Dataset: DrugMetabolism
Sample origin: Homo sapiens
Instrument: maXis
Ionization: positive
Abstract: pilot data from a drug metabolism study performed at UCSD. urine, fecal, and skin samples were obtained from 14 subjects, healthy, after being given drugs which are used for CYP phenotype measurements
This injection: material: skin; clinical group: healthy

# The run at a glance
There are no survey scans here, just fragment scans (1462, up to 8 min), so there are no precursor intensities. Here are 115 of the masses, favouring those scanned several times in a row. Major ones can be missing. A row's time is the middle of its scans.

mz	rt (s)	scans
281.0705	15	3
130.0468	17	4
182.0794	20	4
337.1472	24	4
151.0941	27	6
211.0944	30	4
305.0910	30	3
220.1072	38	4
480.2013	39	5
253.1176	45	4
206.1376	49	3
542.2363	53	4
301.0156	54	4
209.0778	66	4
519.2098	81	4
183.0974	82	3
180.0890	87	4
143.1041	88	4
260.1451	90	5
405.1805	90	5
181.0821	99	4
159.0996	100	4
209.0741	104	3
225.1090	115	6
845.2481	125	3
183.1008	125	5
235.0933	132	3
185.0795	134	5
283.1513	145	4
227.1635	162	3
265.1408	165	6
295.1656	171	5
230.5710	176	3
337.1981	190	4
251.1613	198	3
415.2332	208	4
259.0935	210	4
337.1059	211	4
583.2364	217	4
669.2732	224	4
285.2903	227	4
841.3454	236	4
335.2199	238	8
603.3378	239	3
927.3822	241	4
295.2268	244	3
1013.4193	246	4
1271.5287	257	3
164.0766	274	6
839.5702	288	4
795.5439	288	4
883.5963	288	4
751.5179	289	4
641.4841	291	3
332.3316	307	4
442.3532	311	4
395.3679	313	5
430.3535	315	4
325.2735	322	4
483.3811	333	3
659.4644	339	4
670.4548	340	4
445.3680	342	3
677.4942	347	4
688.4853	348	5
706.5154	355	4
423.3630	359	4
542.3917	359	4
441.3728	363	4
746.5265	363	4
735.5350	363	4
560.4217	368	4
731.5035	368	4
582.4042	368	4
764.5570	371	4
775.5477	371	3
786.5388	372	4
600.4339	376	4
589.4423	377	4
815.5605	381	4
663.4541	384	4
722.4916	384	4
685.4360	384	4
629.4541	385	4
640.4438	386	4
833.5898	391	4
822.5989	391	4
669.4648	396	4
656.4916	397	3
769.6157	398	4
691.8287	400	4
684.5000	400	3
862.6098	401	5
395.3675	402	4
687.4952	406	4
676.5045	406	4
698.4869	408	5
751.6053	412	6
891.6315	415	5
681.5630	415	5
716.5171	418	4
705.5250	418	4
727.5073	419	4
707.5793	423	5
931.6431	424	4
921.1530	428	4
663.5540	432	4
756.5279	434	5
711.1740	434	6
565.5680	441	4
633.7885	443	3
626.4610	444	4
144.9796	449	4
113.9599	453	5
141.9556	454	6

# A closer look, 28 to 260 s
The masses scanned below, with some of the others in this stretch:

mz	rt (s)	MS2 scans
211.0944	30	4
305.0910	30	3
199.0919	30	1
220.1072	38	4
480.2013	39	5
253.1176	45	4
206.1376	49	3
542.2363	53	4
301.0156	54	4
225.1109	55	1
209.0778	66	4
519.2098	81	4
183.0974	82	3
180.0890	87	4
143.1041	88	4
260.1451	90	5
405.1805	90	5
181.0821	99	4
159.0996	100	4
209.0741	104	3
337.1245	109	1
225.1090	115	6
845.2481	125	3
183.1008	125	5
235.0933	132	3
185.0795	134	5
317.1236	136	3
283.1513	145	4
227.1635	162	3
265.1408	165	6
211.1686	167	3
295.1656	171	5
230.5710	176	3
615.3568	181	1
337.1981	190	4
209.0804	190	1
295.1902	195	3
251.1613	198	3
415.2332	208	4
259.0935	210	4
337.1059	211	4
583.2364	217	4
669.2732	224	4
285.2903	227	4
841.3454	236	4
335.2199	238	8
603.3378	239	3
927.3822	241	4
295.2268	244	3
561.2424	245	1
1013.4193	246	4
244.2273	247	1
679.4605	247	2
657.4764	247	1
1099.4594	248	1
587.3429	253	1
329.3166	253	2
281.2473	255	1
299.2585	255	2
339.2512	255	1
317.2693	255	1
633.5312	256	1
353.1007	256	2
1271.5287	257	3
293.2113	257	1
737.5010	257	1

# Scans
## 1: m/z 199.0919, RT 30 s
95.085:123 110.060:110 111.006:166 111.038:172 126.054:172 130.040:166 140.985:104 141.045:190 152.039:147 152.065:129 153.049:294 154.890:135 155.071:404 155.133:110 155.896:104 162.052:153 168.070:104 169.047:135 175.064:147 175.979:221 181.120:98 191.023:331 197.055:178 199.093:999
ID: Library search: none. No formula scored well. Mass differences fit C2H6O to 153.049. Small ions: 95.085 C7H11+.

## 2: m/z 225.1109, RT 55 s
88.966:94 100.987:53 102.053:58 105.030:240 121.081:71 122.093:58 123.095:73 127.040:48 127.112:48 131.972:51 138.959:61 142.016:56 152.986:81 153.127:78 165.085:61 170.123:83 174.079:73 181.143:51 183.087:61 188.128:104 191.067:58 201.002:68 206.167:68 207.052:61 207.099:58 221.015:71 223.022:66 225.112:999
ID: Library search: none. No formula scored well. Mass differences fit H2O to 207.099. Small ions: 102.053 C4H8NO2+.

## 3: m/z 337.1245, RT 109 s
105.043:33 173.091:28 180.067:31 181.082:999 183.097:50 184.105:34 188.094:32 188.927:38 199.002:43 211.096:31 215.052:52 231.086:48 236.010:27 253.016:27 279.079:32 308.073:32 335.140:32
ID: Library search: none. Ranked ion formulas (unconfirmed): C12H21N2O9+ 0.21.

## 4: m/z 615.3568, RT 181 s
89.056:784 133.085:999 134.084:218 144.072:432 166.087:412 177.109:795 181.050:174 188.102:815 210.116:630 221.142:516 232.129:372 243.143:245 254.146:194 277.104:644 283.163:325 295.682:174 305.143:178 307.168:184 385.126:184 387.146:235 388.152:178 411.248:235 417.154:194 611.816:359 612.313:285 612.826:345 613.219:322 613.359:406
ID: Tentative composition C34H51N2O8+. Another ion of the same compound would help confirm this. Estimated probability 0.52.
Peak formulas, by exact mass:
  166.087 = C9H12NO2+
  181.050 = C9H9O4+
  283.163 = C14H23N2O4+
  307.168 = C21H23O2+
  385.126 = C21H21O7+
  387.146 = C21H23O7+
  417.154 = C22H25O8+ (loss of C12H26N2)

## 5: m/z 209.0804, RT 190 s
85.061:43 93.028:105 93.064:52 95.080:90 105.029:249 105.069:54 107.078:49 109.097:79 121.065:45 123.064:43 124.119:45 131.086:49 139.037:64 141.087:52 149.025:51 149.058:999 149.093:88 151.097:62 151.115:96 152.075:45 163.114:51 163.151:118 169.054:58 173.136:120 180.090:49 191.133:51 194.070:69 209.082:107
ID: Likely formula C11H12O4 ([M+H]+, ion C11H13O4+). Estimated probability 0.70.
Structure candidates, most likely first:
  Genipin, COC(=O)C1=COC(O)C2C(CO)=CCC12 as [M+H-H2O]+ 17%
  3,3-dimethoxy-1-phenylpropane-1,2-dione, COC(OC)C(=O)C(=O)c1ccccc1 as [M+H]+ 4%
  not listed 79%
Peak formulas, by exact mass:
  105.069 = C8H9+ (loss of C3H4O4)
  121.065 = C8H9O+ (loss of C3H4O3)
  131.086 = C10H11+ (loss of CH2O4)
  149.058 = C9H9O2+ (loss of C2H4O2)
  209.082 = C11H13O4+ (precursor)

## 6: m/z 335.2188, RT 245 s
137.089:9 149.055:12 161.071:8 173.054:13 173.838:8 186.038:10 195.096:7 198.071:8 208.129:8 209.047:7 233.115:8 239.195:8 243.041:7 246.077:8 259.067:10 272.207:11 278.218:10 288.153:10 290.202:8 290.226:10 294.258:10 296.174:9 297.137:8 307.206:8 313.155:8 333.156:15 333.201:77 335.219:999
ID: Tentative composition C18H32NaO4+.

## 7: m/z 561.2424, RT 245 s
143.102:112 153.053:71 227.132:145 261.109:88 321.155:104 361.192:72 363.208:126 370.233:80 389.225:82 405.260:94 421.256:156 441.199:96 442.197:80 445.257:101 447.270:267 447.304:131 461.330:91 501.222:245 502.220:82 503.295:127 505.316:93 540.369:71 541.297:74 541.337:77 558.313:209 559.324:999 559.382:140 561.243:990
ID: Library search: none. No formula scored well. Mass differences fit C2H4O2 to 501.222.

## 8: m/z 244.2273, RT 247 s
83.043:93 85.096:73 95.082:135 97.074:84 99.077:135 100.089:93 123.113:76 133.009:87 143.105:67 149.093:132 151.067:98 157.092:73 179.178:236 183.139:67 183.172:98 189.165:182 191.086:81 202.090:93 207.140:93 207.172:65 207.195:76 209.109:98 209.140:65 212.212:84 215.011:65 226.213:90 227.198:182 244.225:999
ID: Composition C14H30NO2+; not identified further.

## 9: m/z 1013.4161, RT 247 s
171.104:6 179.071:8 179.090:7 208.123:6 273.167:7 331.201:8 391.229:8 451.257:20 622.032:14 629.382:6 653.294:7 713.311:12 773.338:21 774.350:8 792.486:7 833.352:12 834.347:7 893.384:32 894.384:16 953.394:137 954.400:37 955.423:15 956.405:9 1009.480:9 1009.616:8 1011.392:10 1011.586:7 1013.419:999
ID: Tentative composition C46H70NaO23+. A better scan would help confirm this. Estimated probability 0.72.
Peak formulas, by exact mass:
  179.090 = C7H15O5+
  833.352 = C40H58NaO17+ (loss of C6H12O6)
  893.384 = C44H61O19+
  953.394 = C44H66NaO21+ (loss of C2H4O2)
  955.423 = C46H67O21+
  1013.419 = C46H70NaO23+ (precursor)

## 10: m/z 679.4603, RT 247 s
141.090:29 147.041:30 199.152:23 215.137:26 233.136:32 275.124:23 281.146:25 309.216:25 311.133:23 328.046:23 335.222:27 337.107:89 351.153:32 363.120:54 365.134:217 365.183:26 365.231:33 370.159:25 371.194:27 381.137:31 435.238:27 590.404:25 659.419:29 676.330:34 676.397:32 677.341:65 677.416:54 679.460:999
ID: Tentative composition C33H68NaO12+. Another ion of the same compound would help confirm this.

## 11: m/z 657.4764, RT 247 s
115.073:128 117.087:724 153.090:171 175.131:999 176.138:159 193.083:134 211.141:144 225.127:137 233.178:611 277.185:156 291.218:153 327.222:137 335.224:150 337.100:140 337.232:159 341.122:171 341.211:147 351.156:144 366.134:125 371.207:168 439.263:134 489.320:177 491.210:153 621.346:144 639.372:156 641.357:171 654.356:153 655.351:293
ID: Composition C33H69O12+; not identified further. A better scan would help confirm this. Much of the strong signal is not assigned to this ion.

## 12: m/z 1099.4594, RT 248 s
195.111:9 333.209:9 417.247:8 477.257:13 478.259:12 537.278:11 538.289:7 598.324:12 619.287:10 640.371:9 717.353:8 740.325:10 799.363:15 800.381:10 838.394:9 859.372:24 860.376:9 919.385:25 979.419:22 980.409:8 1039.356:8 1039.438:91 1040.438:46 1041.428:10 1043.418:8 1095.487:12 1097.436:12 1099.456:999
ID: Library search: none. No formula scored well. Mass differences fit C2H4O2 to 1039.438, C6H12O6 to 919.385.

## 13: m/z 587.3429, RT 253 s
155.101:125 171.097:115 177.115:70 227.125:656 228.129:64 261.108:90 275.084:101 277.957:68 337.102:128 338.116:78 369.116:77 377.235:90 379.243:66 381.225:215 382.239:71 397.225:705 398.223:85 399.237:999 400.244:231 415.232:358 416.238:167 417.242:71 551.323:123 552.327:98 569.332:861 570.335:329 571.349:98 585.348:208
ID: Tentative composition C30H51O11+.
Peak formulas, by exact mass:
  227.125 = C12H19O4+
  379.243 = C22H35O5+
  381.225 = C21H33O6+
  399.237 = C21H35O7+ (loss of C9H16O4)
  415.232 = C21H35O8+ (loss of C9H16O3)
  551.323 = C30H47O9+ (loss of 2 H2O)
  569.332 = C30H49O10+ (loss of H2O)

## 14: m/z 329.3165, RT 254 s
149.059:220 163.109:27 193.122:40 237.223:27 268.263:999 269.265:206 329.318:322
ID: Tentatively N,N-dimethyl-3-(tetradecanoylamino)propan-1-amine oxide, CCCCCCCCCCCCCC(=O)NCCC[N+](C)(C)[O-] or a related isomer (C19H40N2O2, [M+H]+). A better scan would help confirm this. Estimated probability 0.51.
Peak formulas, by exact mass:
  268.263 = C17H34NO+ (loss of C2H7NO)
  329.318 = C19H41N2O2+ (precursor)

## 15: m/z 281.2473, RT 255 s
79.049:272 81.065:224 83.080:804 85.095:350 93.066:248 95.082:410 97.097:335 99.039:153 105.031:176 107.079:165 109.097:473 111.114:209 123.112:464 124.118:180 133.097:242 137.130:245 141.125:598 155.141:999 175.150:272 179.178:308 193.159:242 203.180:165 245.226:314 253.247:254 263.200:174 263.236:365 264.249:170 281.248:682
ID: Tentative composition C18H33O2+. Much of the strong signal is not assigned to this ion.

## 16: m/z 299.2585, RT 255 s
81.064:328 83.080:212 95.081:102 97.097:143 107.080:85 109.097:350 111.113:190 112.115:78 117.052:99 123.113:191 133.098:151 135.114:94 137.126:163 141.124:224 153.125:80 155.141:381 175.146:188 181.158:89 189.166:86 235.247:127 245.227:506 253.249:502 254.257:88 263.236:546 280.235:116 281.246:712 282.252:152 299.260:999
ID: Composition C18H35O3+; not identified further. A better scan would help confirm this.

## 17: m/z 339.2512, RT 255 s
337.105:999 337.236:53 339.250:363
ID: Tentative composition C18H36NaO4+. A better scan would help confirm this. Much of the strong signal is not assigned to this ion.

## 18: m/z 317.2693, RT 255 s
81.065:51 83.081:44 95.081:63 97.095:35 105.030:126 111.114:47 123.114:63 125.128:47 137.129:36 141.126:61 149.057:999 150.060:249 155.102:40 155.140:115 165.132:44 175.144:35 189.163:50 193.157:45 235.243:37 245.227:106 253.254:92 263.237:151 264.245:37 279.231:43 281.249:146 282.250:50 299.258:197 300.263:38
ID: Tentative composition C18H37O4+. A better scan would help confirm this. Much of the strong signal is not assigned to this ion.

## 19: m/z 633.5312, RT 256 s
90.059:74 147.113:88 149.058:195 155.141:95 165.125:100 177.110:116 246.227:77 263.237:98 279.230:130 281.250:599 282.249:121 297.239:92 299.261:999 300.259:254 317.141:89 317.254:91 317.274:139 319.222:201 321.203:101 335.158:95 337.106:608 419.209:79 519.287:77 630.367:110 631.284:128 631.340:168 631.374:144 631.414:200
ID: Composition C36H73O8+; not identified further. A better scan would help confirm this.

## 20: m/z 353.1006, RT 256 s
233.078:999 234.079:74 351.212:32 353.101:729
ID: Likely formula C18H18O6 ([M+Na]+, ion C18H18NaO6+). Estimated probability 0.90.
Structure candidates for C18H18O6 [M+Na]+, most likely first:
  O=C(OCCOCCOC(=O)c1ccccc1O)c1ccccc1 (in silico) 22%
  not listed 78%

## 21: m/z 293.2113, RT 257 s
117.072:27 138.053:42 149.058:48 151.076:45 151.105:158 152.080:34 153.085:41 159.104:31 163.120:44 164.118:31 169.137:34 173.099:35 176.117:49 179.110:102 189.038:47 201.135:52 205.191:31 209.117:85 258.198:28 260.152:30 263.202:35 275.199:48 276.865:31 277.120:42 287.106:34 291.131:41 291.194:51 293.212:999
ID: Composition C18H29O3+; not identified further. A better scan would help confirm this.

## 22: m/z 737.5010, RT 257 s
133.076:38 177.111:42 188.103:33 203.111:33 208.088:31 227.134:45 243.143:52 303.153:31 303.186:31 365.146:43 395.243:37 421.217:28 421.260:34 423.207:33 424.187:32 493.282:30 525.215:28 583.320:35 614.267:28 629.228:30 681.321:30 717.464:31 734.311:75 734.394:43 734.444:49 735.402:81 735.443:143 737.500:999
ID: Tentative composition C36H74NaO13+. Another ion of the same compound would help confirm this.

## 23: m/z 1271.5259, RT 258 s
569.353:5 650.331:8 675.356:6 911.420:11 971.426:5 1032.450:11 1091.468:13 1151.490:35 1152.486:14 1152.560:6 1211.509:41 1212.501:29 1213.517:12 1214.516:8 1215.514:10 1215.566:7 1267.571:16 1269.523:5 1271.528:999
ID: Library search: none. No formula scored well. Mass differences fit C2H4O2 to 1211.509, C6H12O6 to 1091.468.

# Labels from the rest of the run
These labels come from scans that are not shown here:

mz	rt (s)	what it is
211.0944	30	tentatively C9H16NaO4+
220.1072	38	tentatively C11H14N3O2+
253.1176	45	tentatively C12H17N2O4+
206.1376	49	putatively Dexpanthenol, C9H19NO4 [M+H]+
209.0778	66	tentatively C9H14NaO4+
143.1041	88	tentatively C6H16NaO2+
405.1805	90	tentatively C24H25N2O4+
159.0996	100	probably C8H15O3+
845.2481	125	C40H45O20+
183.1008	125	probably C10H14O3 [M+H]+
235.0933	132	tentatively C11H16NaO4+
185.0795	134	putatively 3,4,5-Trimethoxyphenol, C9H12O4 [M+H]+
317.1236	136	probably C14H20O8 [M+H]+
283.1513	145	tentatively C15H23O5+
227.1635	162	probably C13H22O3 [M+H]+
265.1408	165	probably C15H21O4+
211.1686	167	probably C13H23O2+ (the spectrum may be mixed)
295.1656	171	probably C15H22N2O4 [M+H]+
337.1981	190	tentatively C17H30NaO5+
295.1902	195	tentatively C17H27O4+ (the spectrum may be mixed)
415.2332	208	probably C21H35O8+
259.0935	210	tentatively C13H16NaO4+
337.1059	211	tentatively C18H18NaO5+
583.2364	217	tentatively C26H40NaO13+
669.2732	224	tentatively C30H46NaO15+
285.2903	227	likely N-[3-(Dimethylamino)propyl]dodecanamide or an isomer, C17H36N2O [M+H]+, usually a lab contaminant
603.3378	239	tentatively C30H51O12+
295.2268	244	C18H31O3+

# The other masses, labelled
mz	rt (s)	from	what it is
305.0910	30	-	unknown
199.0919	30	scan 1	unknown
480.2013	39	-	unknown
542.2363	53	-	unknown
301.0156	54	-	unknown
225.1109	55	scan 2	unknown
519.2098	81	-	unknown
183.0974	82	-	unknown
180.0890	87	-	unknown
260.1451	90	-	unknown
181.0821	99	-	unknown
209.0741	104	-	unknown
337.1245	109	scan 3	unknown
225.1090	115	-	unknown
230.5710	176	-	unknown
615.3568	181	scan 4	tentatively C34H51N2O8+
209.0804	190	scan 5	probably C11H12O4 [M+H]+
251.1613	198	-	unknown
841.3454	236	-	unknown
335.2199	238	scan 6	tentatively C18H32NaO4+
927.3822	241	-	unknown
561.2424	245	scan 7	unknown
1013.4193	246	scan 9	tentatively C46H70NaO23+
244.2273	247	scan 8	probably C14H30NO2+
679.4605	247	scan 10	tentatively C33H68NaO12+
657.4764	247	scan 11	probably C33H69O12+ (the spectrum may be mixed)
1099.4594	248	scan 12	unknown
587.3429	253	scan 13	tentatively C30H51O11+
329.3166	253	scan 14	tentatively N,N-dimethyl-3-(tetradecanoylamino)propan-1-amine oxide or an isomer, C19H40N2O2 [M+H]+, usually a lab contaminant
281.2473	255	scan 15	tentatively C18H33O2+ (the spectrum may be mixed)
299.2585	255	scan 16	probably C18H35O3+
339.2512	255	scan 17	tentatively C18H36NaO4+ (the spectrum may be mixed)
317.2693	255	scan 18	tentatively C18H37O4+ (the spectrum may be mixed)
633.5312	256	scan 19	probably C36H73O8+
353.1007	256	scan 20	probably C18H18O6 [M+Na]+
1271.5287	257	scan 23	unknown
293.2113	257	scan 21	probably C18H29O3+
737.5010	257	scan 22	tentatively C36H74NaO13+